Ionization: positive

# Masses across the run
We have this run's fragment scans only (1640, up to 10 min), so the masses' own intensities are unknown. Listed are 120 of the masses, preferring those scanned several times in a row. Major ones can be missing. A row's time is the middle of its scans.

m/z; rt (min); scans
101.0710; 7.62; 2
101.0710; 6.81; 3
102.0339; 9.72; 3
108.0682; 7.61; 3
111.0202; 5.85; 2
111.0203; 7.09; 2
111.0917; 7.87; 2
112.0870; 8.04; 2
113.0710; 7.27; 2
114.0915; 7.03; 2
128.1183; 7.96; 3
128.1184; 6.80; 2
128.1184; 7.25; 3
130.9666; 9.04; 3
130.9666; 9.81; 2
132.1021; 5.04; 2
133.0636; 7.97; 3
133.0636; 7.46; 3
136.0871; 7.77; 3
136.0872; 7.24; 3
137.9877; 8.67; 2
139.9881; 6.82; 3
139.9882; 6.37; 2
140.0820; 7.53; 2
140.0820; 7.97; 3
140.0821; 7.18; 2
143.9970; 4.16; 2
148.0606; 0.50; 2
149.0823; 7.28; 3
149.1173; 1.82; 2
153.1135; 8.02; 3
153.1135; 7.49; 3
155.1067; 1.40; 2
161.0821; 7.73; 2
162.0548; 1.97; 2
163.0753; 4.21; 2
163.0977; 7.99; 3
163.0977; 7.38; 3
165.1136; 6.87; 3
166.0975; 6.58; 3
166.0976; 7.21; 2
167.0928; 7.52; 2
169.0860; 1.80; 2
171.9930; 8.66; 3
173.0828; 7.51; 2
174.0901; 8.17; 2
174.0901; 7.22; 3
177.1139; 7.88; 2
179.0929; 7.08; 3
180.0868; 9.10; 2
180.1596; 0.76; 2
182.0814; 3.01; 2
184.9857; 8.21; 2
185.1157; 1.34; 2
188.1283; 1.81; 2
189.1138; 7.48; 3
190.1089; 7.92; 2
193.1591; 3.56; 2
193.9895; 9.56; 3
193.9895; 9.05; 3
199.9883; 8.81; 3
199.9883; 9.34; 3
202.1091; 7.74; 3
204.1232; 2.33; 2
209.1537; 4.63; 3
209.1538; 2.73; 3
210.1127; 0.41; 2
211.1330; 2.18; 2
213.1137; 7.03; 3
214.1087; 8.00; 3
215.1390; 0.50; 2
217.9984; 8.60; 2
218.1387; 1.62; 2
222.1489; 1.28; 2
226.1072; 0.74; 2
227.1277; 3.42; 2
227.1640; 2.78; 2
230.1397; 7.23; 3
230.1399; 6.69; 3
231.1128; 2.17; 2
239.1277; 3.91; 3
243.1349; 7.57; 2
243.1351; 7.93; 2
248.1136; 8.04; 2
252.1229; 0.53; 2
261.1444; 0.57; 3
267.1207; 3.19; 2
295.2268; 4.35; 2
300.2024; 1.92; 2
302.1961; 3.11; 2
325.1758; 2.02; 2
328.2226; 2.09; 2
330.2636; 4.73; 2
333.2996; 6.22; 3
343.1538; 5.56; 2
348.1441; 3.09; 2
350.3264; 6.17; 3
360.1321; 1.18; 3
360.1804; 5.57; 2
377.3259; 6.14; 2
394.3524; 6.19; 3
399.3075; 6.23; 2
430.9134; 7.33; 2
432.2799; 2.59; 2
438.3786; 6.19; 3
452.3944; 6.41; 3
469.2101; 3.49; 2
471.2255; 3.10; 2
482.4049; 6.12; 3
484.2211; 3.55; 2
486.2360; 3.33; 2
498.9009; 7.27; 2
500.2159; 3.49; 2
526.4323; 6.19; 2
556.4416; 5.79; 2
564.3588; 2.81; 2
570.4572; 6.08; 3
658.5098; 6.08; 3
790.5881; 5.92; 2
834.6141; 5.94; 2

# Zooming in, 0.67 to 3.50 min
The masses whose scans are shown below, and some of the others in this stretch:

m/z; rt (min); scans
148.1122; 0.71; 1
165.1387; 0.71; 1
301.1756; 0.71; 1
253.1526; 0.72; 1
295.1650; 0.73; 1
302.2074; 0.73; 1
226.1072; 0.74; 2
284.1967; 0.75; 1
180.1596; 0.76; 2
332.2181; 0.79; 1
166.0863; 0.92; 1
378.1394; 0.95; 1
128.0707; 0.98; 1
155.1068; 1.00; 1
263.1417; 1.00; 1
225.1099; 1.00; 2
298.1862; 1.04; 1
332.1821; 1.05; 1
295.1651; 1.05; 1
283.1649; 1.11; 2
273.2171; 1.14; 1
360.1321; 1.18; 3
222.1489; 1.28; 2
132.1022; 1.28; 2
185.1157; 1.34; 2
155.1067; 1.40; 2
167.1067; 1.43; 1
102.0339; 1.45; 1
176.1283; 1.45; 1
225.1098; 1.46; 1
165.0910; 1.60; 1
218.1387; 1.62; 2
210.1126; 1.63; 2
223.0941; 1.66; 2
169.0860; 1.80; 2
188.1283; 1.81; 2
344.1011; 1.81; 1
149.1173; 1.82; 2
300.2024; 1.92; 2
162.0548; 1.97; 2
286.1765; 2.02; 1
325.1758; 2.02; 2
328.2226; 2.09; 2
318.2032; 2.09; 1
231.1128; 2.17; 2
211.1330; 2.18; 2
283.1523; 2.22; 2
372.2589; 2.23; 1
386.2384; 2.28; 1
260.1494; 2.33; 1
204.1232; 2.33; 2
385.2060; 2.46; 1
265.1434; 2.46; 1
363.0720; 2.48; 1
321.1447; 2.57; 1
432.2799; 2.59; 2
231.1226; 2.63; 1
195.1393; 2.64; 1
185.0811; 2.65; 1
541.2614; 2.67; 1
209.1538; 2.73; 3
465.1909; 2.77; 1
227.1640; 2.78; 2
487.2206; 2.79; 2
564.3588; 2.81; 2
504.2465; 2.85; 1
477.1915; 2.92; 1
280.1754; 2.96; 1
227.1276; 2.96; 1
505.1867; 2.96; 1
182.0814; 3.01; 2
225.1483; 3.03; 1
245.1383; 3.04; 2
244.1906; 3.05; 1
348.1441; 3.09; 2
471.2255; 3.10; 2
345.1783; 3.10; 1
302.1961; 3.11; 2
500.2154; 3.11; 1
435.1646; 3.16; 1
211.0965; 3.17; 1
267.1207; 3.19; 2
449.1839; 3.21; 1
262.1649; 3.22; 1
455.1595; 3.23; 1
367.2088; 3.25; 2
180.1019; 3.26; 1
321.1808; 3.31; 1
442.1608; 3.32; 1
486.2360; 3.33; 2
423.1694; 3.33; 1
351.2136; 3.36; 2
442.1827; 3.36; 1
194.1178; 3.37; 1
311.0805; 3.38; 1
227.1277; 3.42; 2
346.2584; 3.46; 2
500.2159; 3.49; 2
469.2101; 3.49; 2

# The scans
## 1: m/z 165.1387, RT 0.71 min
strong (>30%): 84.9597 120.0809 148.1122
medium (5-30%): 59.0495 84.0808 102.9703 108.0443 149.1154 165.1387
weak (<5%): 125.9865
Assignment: Ion formula C10H17N2+; adduct and structure open. Estimated probability 0.99.
Candidates for C10H16N2 [M+H]+, with the chance of each:
- 2-(1-methylpyrrol-2-yl)piperidine, Cn1cccc1C1CCCCN1 0.14
- not listed 0.86
Peaks:
- 84.0808 C5H10N+ (loss of C5H7N)
- 120.0809 C8H10N+ (loss of C2H7N)
- 148.1122 C10H14N+ (loss of NH3)
- 165.1387 C10H17N2+ (precursor)

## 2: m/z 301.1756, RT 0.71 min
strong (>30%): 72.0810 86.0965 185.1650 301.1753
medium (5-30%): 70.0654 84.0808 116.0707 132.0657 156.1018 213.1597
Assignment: Ion formula C14H25N2O5+; adduct and structure open. Estimated probability 0.93.
Peaks:
- 70.0654 C4H8N+
- 72.0810 C4H10N+
- 84.0808 C5H10N+
- 86.0965 C5H12N+
- 116.0707 C5H10NO2+
- 132.0657 C5H10NO3+
- 156.1018 C8H14NO2+
- 185.1650 C10H21N2O+
- 213.1597 C11H21N2O2+ (loss of C3H4O3)
- 301.1753 C14H25N2O5+ (precursor)

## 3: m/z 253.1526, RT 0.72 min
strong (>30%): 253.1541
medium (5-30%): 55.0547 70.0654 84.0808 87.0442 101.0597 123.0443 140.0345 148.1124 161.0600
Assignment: Small ions: 101.0597 C5H9O2+, 87.0442 C4H7O2+, 84.0808 C5H10N+, 70.0654 C4H8N+, 55.0547 C4H7+. Commonly read as 84.0808 (lysine or pipecolate immonium), 70.0654 (proline immonium), though other structures fit.

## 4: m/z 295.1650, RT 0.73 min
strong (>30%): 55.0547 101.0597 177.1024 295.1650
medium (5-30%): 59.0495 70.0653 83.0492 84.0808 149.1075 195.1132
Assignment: Tentative composition C15H23N2O4+. Estimated probability 0.81.
Peaks:
- 55.0547 C4H7+
- 59.0495 C3H7O+
- 70.0653 C4H8N+
- 83.0492 C5H7O+
- 84.0808 C5H10N+
- 101.0597 C5H9O2+
- 149.1075 C9H13N2+
- 177.1024 C10H13N2O+
- 195.1132 C10H15N2O2+
- 295.1650 C15H23N2O4+ (precursor)

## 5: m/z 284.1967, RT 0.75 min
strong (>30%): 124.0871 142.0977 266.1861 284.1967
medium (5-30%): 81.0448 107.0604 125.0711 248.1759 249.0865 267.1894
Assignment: Ion C14H26N3O3+, likely [M+H]+ of C14H25N3O3; structure open. Estimated probability 0.96.
Candidates for C14H25N3O3 [M+H]+, with the chance of each:
- CCCCCC(O)CC(=O)NC(CO)Cc1cnc[nH]1 (in silico) 0.07
- CCC(O)CCCCC(=O)NC(CO)Cc1cnc[nH]1 (in silico) 0.03
- O=C(CCCCCCCO)NC(CO)Cc1cnc[nH]1 (in silico) 0.03
- not listed 0.87
Peaks:
- 81.0448 C4H5N2+
- 107.0604 C6H7N2+
- 124.0871 C6H10N3+
- 125.0711 C6H9N2O+
- 142.0977 C6H12N3O+
- 248.1759 C14H22N3O+ (loss of 2 H2O)
- 266.1861 C14H24N3O2+ (loss of H2O)
- 284.1967 C14H26N3O3+ (precursor)

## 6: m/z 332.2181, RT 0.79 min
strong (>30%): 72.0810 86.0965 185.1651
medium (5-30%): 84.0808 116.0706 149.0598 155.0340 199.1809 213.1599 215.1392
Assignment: Ion C15H30N3O5+, likely [M+H]+ of C15H29N3O5; structure open. Estimated probability 0.96.
Candidates for C15H29N3O5 [M+H]+, with the chance of each:
- Leu-Val-Thr, CC(C)CC(N)C(=O)NC(C(=O)NC(C(=O)O)C(C)O)C(C)C 0.09
- Ile-Val-Thr, CCC(C)C(N)C(=O)NC(C(=O)NC(C(=O)O)C(C)O)C(C)C 0.03
- not listed 0.88
Peaks:
- 72.0810 C4H10N+
- 84.0808 C5H10N+
- 86.0965 C5H12N+
- 116.0706 C5H10NO2+
- 149.0598 C9H9O2+
- 155.0340 C7H7O4+
- 185.1651 C10H21N2O+
- 199.1809 C11H23N2O+
- 213.1599 C11H21N2O2+
- 215.1392 C10H19N2O3+

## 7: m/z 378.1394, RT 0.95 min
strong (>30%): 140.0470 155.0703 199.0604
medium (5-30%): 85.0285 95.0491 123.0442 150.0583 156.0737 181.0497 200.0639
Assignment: Ion formula C15H24NO10+; adduct and structure open. Estimated probability 1.00. Likely class: Tannins.
Peaks:
- 85.0285 C4H5O2+
- 95.0491 C6H7O+
- 123.0442 C7H7O2+
- 140.0470 C7H8O3+•
- 155.0703 C8H11O3+
- 181.0497 C9H9O4+
- 199.0604 C9H11O5+

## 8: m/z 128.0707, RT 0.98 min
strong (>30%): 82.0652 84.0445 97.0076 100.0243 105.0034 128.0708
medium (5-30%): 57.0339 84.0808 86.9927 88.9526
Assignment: Ion formula C6H10NO2+; adduct and structure open. Estimated probability 0.99.
Peaks:
- 57.0339 C3H5O+ (loss of C3H5NO)
- 82.0652 C5H8N+ (loss of CH2O2)
- 84.0445 C4H6NO+ (loss of C2H4O)
- 84.0808 C5H10N+ (loss of CO2)
- 128.0708 C6H10NO2+ (precursor)

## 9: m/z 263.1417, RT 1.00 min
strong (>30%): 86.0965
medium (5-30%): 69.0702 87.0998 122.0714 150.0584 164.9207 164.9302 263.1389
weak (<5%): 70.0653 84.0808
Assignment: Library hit: H-Ile-Met-OH; C11H22N2O3S; [M+H]+; CCC(C)C(N)C(=O)NC(CCSC)C(=O)O. A positional isomer or stereoisomer could give the same spectrum. Class: Organic acids and derivatives / Carboxylic acids and derivatives.
Peaks:
- 69.0702 C5H9+
- 70.0653 C4H8N+
- 84.0808 C5H10N+
- 86.0965 C5H12N+
- 150.0584 C5H12NO2S+

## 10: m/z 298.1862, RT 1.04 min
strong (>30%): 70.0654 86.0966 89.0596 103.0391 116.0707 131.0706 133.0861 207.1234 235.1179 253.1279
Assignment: Ion formula C12H28NO7+; adduct and structure open. Estimated probability 0.95.
Peaks:
- 89.0596 C4H9O2+
- 103.0391 C4H7O3+
- 131.0706 C6H11O3+
- 133.0861 C6H13O3+
- 207.1234 C9H19O5+ (loss of C3H9NO2)
- 235.1179 C10H19O6+
- 253.1279 C10H21O7+ (loss of C2H7N)

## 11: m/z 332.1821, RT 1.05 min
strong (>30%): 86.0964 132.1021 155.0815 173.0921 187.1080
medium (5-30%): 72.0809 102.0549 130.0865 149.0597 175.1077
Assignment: Ion C14H26N3O6+, likely [M+H]+ of C14H25N3O6; structure open. Estimated probability 0.98.
Peaks:
- 72.0809 C4H10N+
- 86.0964 C5H12N+
- 102.0549 C4H8NO2+
- 130.0865 C6H12NO2+
- 132.1021 C6H14NO2+
- 149.0597 C9H9O2+
- 155.0815 C7H11N2O2+
- 173.0921 C7H13N2O3+
- 175.1077 C7H15N2O3+
- 187.1080 C8H15N2O3+

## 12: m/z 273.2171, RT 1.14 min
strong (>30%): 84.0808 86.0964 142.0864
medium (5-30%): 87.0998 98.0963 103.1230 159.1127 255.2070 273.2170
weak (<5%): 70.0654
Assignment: Ion C14H29N2O3+, likely [M+H]+ of C14H28N2O3; structure open. Estimated probability 0.89.
Peaks:
- 70.0654 C4H8N+
- 84.0808 C5H10N+
- 86.0964 C5H12N+
- 98.0963 C6H12N+
- 103.1230 C5H15N2+
- 142.0864 C7H12NO2+
- 159.1127 C7H15N2O2+
- 255.2070 C14H27N2O2+ (loss of H2O)
- 273.2170 C14H29N2O3+ (precursor)

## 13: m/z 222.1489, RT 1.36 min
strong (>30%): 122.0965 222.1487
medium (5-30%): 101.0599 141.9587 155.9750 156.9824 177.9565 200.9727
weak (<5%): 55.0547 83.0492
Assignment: Ion formula C13H20NO2+; adduct and structure open. Estimated probability 0.98.
Peaks:
- 55.0547 C4H7+
- 83.0492 C5H7O+
- 101.0599 C5H9O2+
- 122.0965 C8H12N+
- 222.1487 C13H20NO2+ (precursor)

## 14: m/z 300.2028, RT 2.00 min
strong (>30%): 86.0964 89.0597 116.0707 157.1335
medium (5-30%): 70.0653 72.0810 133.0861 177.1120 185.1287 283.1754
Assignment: Tentative composition C13H26N5O3+. Estimated probability 0.63.
Peaks:
- 70.0653 C4H8N+
- 72.0810 C4H10N+
- 86.0964 C5H12N+
- 116.0707 C5H10NO2+
- 157.1335 C8H17N2O+
- 185.1287 C9H17N2O2+

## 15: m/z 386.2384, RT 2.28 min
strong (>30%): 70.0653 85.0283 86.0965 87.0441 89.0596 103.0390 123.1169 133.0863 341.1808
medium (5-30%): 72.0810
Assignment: Precursor loses C2H7N to 341.1808. Candidate ion formulas, none certain: C16H36NO9+, score 0.51. If C16H36NO9+: fragments: 341.1808 C14H29O9+, 133.0863 C6H13O3+, 123.1169 C9H15+, 103.0390 C4H7O3+, 89.0596 C4H9O2+, 87.0441 C4H7O2+, 85.0283 C4H5O2+.

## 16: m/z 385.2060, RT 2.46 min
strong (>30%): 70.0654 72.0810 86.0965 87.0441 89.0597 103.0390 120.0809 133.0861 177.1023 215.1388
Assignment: Small ions: 133.0861 C6H13O3+, 120.0809 C8H10N+, 103.0390 C4H7O3+, 89.0597 C4H9O2+, 87.0441 C4H7O2+, 86.0965 C5H12N+, 72.0810 C4H10N+, 70.0654 C4H8N+. Commonly read as 133.0861 (polyethylene glycol unit), 120.0809 (phenylalanine immonium), 89.0597 (polyethylene glycol unit), though other structures fit.

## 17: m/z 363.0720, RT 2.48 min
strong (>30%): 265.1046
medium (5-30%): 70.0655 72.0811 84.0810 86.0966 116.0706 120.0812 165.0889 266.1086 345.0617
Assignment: Precursor loses H2O to 345.0617. Small ions: 120.0812 C8H10N+, 116.0706 C5H10NO2+, 86.0966 C5H12N+, 84.0810 C5H10N+, 72.0811 C4H10N+, 70.0655 C4H8N+. Commonly read as 120.0812 (phenylalanine immonium), 86.0966 (leucine or isoleucine immonium), though other structures fit.

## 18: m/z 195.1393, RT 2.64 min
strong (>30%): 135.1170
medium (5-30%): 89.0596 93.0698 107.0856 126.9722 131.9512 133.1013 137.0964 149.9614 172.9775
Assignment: Small ions: 137.0964 C9H13O+, 135.1170 C10H15+, 133.1013 C10H13+, 107.0856 C8H11+, 93.0698 C7H9+, 89.0596 C4H9O2+. Commonly read as 89.0596 (polyethylene glycol unit), though other structures fit.

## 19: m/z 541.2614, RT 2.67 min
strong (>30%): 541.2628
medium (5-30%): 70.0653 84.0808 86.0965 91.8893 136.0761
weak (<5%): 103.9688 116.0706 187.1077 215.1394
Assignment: Small ions: 136.0761 C8H10NO+, 116.0706 C5H10NO2+, 86.0965 C5H12N+, 84.0808 C5H10N+, 70.0653 C4H8N+. Commonly read as 136.0761 (tyrosine immonium), 86.0965 (leucine or isoleucine immonium), 84.0808 (lysine or pipecolate immonium), though other structures fit.

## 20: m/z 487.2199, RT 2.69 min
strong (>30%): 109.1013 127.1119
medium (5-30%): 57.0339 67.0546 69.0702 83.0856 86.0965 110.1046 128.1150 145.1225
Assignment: Small ions: 145.1225 C8H17O2+, 127.1119 C8H15O+, 109.1013 C8H13+, 86.0965 C5H12N+, 83.0856 C6H11+, 69.0702 C5H9+, 67.0546 C5H7+, 57.0339 C3H5O+. Candidate ion formulas, none certain: C27H32N2NaO5+, score 0.08.

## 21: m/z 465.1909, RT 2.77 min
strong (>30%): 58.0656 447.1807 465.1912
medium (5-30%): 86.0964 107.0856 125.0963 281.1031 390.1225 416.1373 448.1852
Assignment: Tentatively CCOc1ccc(S(=O)(=O)NCCNC)cc1-c1nc2c(CCCO)nn(C)c2c(=O)[nH]1 or a related isomer (C20H28N6O5S, [M+H]+). Estimated probability 0.50.
Peaks:
- 58.0656 C3H8N+
- 86.0964 C5H12N+
- 107.0856 C8H11+
- 125.0963 C8H13O+
- 390.1225 C17H20N5O4S+ (loss of C3H9NO)
- 447.1807 C20H27N6O4S+ (loss of H2O)
- 465.1912 C20H29N6O5S+ (precursor)

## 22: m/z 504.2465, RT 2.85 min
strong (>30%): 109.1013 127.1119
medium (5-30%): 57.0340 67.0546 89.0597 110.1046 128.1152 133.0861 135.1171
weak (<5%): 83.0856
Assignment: Small ions: 135.1171 C10H15+, 133.0861 C6H13O3+, 127.1119 C8H15O+, 109.1013 C8H13+, 89.0597 C4H9O2+, 67.0546 C5H7+, 57.0340 C3H5O+.

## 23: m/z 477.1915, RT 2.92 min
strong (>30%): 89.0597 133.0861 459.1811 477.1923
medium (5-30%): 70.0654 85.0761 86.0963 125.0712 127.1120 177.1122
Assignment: Precursor loses H2O to 459.1811. Small ions: 133.0861 C6H13O3+, 127.1120 C8H15O+, 125.0712 C6H9N2O+, 89.0597 C4H9O2+, 86.0963 C5H12N+, 85.0761 C4H9N2+, 70.0654 C4H8N+. Commonly read as 133.0861 (polyethylene glycol unit), 89.0597 (polyethylene glycol unit), though other structures fit. Candidate ion formulas, none certain: C21H29N6O5S+, score 0.46.

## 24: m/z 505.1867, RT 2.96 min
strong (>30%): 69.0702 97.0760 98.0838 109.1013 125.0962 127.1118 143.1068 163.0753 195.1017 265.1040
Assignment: Tentative composition C22H29N6O6S+. Estimated probability 0.58.
Candidates for C22H28N6O6S [M+H]+, with the chance of each:
- CCCc1nc(C(=O)O)c2c(=O)[nH]c(-c3cc(S(=O)(=O)N4CCN(C)CC4)ccc3OCC)nn12 (in silico) 0.13
- not listed 0.87
Peaks:
- 69.0702 C5H9+
- 97.0760 C5H9N2+
- 109.1013 C8H13+
- 125.0962 C8H13O+
- 127.1118 C8H15O+
- 143.1068 C8H15O2+

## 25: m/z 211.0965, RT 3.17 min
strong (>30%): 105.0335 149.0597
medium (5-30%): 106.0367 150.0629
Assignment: Ion C11H15O4+, likely [M+H]+ of C11H14O4; structure open. Estimated probability 1.00.
Candidates for C11H14O4 [M+H]+, with the chance of each:
- 2-(2-Hydroxyethoxy)ethyl benzoate, O=C(OCCOCCO)c1ccccc1 0.54
- not listed 0.46
Peaks:
- 105.0335 C7H5O+
- 149.0597 C9H9O2+ (loss of C2H6O2)

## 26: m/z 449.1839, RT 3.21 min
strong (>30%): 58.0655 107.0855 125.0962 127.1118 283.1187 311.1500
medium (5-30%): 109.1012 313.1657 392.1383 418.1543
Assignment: Small ions: 127.1118 C8H15O+, 125.0962 C8H13O+, 109.1012 C8H13+, 107.0855 C8H11+, 58.0655 C3H8N+.

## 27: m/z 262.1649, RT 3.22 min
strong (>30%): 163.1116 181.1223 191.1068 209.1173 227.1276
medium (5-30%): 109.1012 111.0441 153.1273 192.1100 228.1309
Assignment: Ion C12H24NO5+, likely [M+NH4]+ of C12H20O5; structure open. Estimated probability 0.99.
Peaks:
- 109.1012 C8H13+
- 111.0441 C6H7O2+
- 153.1273 C10H17O+
- 163.1116 C11H15O+
- 181.1223 C11H17O2+
- 191.1068 C12H15O2+
- 209.1173 C12H17O3+ (loss of 2 H2O + NH3)
- 227.1276 C12H19O4+ (loss of H2O + NH3)

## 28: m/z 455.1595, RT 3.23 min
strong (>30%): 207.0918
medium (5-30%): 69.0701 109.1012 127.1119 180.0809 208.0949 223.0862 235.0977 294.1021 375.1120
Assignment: Ion C22H24ClN6O3+, likely [M+H]+ of C22H23ClN6O3; structure open. Estimated probability 0.84. Likely class: Azoles.
Candidates for C22H23ClN6O3 [M+H]+, with the chance of each:
- CC(O)CC(O)c1nc(Cl)c(CO)n1Cc1ccc(-c2ccccc2-c2nn[nH]n2)cc1 (in silico) 0.17
- not listed 0.83
Peaks:
- 69.0701 C5H9+
- 109.1012 C8H13+
- 127.1119 C8H15O+
- 180.0809 C13H10N+
- 207.0918 C14H11N2+
- 223.0862 C14H11N2O+
- 235.0977 C14H11N4+
- 375.1120 C20H16ClN6+

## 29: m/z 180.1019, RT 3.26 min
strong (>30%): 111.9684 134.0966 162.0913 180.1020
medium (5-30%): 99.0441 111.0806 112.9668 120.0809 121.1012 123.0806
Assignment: Ion C10H14NO2+, likely [M+H]+ of C10H13NO2; structure open. Estimated probability 0.95.
Peaks:
- 99.0441 C5H7O2+ (loss of C5H7N)
- 111.0806 C7H11O+ (loss of C3H3NO)
- 120.0809 C8H10N+ (loss of C2H4O2)
- 121.1012 C9H13+ (loss of CHNO2)
- 123.0806 C8H11O+ (loss of C2H3NO)
- 134.0966 C9H12N+ (loss of CH2O2)
- 162.0913 C10H12NO+ (loss of H2O)
- 180.1020 C10H14NO2+ (precursor)

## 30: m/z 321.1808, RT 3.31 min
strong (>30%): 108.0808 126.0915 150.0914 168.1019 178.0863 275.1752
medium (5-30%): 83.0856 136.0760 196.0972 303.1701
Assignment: Ion formula C17H25N2O4+; adduct and structure open. Estimated probability 1.00.
Peaks:
- 83.0856 C6H11+
- 108.0808 C7H10N+
- 126.0915 C7H12NO+
- 136.0760 C8H10NO+
- 150.0914 C9H12NO+
- 168.1019 C9H14NO2+
- 178.0863 C10H12NO2+
- 196.0972 C10H14NO3+
- 275.1752 C16H23N2O2+ (loss of CH2O2)
- 303.1701 C17H23N2O3+ (loss of H2O)

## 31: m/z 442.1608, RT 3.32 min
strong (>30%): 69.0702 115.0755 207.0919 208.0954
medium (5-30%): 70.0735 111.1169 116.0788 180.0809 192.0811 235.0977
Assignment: Tentatively Cc1nc(CO)nc2c1c(O)cc(=O)n2Cc1ccc(-c2ccccc2-c2nn[nH]n2)cc1 or a related isomer (C23H19N7O3, [M+H]+). Estimated probability 0.50.
Peaks:
- 69.0702 C5H9+
- 115.0755 C6H11O2+
- 180.0809 C13H10N+
- 192.0811 C14H10N+
- 207.0919 C14H11N2+
- 235.0977 C14H11N4+

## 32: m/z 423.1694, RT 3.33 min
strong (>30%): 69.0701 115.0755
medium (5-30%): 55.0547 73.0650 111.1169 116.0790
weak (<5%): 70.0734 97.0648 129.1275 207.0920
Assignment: Small ions: 115.0755 C6H11O2+, 111.1169 C8H15+, 73.0650 C4H9O+, 69.0701 C5H9+, 55.0547 C4H7+. Candidate ion formulas, none certain: C19H27N4O5S+, score 0.27.

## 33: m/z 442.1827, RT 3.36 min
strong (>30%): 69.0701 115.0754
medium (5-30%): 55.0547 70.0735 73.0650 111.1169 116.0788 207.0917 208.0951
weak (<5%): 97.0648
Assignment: Small ions: 115.0754 C6H11O2+, 111.1169 C8H15+, 73.0650 C4H9O+, 69.0701 C5H9+, 55.0547 C4H7+. Candidate ion formulas, none certain: C20H32N3O4S2+, score 0.12.

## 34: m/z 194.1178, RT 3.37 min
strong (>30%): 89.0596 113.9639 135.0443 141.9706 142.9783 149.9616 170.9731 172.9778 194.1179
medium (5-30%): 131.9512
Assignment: Ion formula C11H16NO2+; adduct and structure open. A better scan would help confirm this.

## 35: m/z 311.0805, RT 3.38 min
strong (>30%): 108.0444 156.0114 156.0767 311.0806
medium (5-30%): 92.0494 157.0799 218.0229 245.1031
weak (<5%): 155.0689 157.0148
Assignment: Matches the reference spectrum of Sulfadimethoxine. Formula C12H14N4O4S, ion [M+H]+, structure COc1cc(NS(=O)(=O)c2ccc(N)cc2)nc(OC)n1. The spectrum does not separate it from Sulfadoxine (COc1ncnc(NS(=O)(=O)c2ccc(N)cc2)c1OC). Class: Benzene and substituted derivatives.
Peaks:
- 92.0494 C6H6N+
- 108.0444 C6H6NO+
- 156.0114 C6H6NO2S+
- 156.0767 C6H10N3O2+
- 218.0229 C6H8N3O4S+ (loss of C6H7N)
- 245.1031 C12H13N4O2+ (loss of H2O2S)
- 311.0806 C12H15N4O4S+ (precursor)

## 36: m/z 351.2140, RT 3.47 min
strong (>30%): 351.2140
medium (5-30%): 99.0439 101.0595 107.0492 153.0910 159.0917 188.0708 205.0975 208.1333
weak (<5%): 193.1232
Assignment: Tentative composition C18H32NaO5+. A better scan would help confirm this.

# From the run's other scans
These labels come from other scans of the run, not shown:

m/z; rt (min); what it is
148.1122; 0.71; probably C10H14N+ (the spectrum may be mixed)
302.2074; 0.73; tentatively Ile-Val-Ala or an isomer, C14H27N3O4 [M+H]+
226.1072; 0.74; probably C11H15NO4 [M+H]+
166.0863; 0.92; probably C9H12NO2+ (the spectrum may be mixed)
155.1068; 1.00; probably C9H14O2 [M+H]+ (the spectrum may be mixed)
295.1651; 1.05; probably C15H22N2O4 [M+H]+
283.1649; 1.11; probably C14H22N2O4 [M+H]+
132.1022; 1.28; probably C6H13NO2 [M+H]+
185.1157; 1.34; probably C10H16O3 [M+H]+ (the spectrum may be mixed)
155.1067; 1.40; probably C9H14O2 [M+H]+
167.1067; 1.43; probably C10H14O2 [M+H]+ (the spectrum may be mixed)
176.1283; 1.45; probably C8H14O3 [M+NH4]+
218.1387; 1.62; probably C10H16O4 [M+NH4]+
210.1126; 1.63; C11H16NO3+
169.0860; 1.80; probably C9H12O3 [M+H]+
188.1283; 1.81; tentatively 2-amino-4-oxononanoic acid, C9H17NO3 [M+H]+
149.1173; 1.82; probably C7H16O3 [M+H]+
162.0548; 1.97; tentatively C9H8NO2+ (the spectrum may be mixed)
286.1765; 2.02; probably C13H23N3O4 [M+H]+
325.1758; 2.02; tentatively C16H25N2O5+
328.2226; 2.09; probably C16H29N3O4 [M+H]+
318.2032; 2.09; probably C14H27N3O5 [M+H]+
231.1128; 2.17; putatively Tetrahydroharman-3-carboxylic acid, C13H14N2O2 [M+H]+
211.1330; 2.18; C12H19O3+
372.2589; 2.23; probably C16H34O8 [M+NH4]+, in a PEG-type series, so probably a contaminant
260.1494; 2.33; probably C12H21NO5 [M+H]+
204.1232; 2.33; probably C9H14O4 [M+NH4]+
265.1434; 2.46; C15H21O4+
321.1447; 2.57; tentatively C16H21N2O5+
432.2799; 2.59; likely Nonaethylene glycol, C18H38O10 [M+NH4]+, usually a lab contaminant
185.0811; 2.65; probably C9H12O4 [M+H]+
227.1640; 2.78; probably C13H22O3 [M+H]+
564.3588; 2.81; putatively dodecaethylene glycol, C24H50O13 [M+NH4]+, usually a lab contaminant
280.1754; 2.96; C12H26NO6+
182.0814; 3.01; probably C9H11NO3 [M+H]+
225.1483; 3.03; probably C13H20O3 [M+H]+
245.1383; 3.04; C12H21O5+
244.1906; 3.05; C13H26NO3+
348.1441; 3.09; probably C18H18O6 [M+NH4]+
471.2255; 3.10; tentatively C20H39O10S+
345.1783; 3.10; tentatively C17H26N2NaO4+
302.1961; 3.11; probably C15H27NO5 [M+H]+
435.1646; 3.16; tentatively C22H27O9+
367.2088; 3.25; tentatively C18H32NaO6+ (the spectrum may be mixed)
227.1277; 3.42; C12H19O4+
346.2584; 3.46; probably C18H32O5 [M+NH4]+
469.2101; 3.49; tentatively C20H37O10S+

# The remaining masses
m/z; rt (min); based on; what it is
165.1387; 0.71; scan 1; C10H17N2+
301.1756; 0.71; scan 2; C14H25N2O5+
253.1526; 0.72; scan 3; unlabelled
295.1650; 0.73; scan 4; tentatively C15H23N2O4+
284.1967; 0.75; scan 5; probably C14H25N3O3 [M+H]+
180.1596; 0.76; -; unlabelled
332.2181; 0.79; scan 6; probably C15H29N3O5 [M+H]+
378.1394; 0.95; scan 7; C15H24NO10+
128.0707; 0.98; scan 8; C6H10NO2+
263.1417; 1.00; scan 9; putatively H-Ile-Met-OH or an isomer, C11H22N2O3S [M+H]+
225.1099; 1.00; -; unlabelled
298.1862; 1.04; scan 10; C12H28NO7+
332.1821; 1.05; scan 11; probably C14H25N3O6 [M+H]+
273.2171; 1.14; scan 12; probably C14H28N2O3 [M+H]+
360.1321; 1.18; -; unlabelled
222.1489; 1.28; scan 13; C13H20NO2+
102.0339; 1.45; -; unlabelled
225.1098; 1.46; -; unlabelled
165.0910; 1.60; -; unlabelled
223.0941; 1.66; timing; probably [M+Na]+ of the molecule that gives 218.1387 (C10H16O4)
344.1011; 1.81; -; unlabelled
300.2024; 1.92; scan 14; tentatively C13H26N5O3+
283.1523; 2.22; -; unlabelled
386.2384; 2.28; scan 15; unlabelled
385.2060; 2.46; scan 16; unlabelled
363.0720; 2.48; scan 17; unlabelled
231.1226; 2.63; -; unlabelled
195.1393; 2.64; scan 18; unlabelled
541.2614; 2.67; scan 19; unlabelled
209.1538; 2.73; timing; probably [M+H-H2O]+ of the molecule that gives 227.1640 (C13H22O3)
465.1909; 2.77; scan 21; tentatively CCOc1ccc(S(=O)(=O)NCCNC)cc1-c1nc2c(CCCO)nn(C)c2c(=O)[nH]1 or an isomer, C20H28N6O5S [M+H]+
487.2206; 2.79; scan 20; unlabelled
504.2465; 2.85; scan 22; unlabelled
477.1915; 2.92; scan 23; unlabelled
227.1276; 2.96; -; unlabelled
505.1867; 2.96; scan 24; tentatively C22H29N6O6S+
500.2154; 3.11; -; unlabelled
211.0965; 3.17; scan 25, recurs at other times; probably C11H14O4 [M+H]+ (perhaps background, or a peak's tail)
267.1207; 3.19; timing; probably [M+Na]+ of the molecule that gives 262.1649 (C12H20O5)
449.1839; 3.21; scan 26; unlabelled
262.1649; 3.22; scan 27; probably C12H20O5 [M+NH4]+
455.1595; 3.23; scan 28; probably C22H23ClN6O3 [M+H]+
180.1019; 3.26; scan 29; probably C10H13NO2 [M+H]+
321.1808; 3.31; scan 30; C17H25N2O4+
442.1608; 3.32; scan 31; tentatively Cc1nc(CO)nc2c1c(O)cc(=O)n2Cc1ccc(-c2ccccc2-c2nn[nH]n2)cc1 or an isomer, C23H19N7O3 [M+H]+
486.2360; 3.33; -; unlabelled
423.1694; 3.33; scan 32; unlabelled
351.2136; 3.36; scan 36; tentatively C18H32NaO5+
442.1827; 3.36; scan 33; unlabelled
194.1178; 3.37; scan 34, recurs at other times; probably C11H16NO2+ (perhaps background, or a peak's tail)
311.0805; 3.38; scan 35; putatively Sulfadimethoxine or an isomer, C12H14N4O4S [M+H]+, often an added standard
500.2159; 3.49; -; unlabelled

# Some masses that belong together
- At 1.62 min, 2 masses probably come from one molecule, C10H16O4: 218.1387 [M+NH4]+ and 223.0941 [M+Na]+.
- At 2.78 min, 2 masses probably come from one molecule, C13H22O3: 227.1640 [M+H]+ and 209.1538 [M+H-H2O]+.
- At 3.22 min, 2 masses probably come from one molecule, C12H20O5: 262.1649 [M+NH4]+ and 267.1207 [M+Na]+.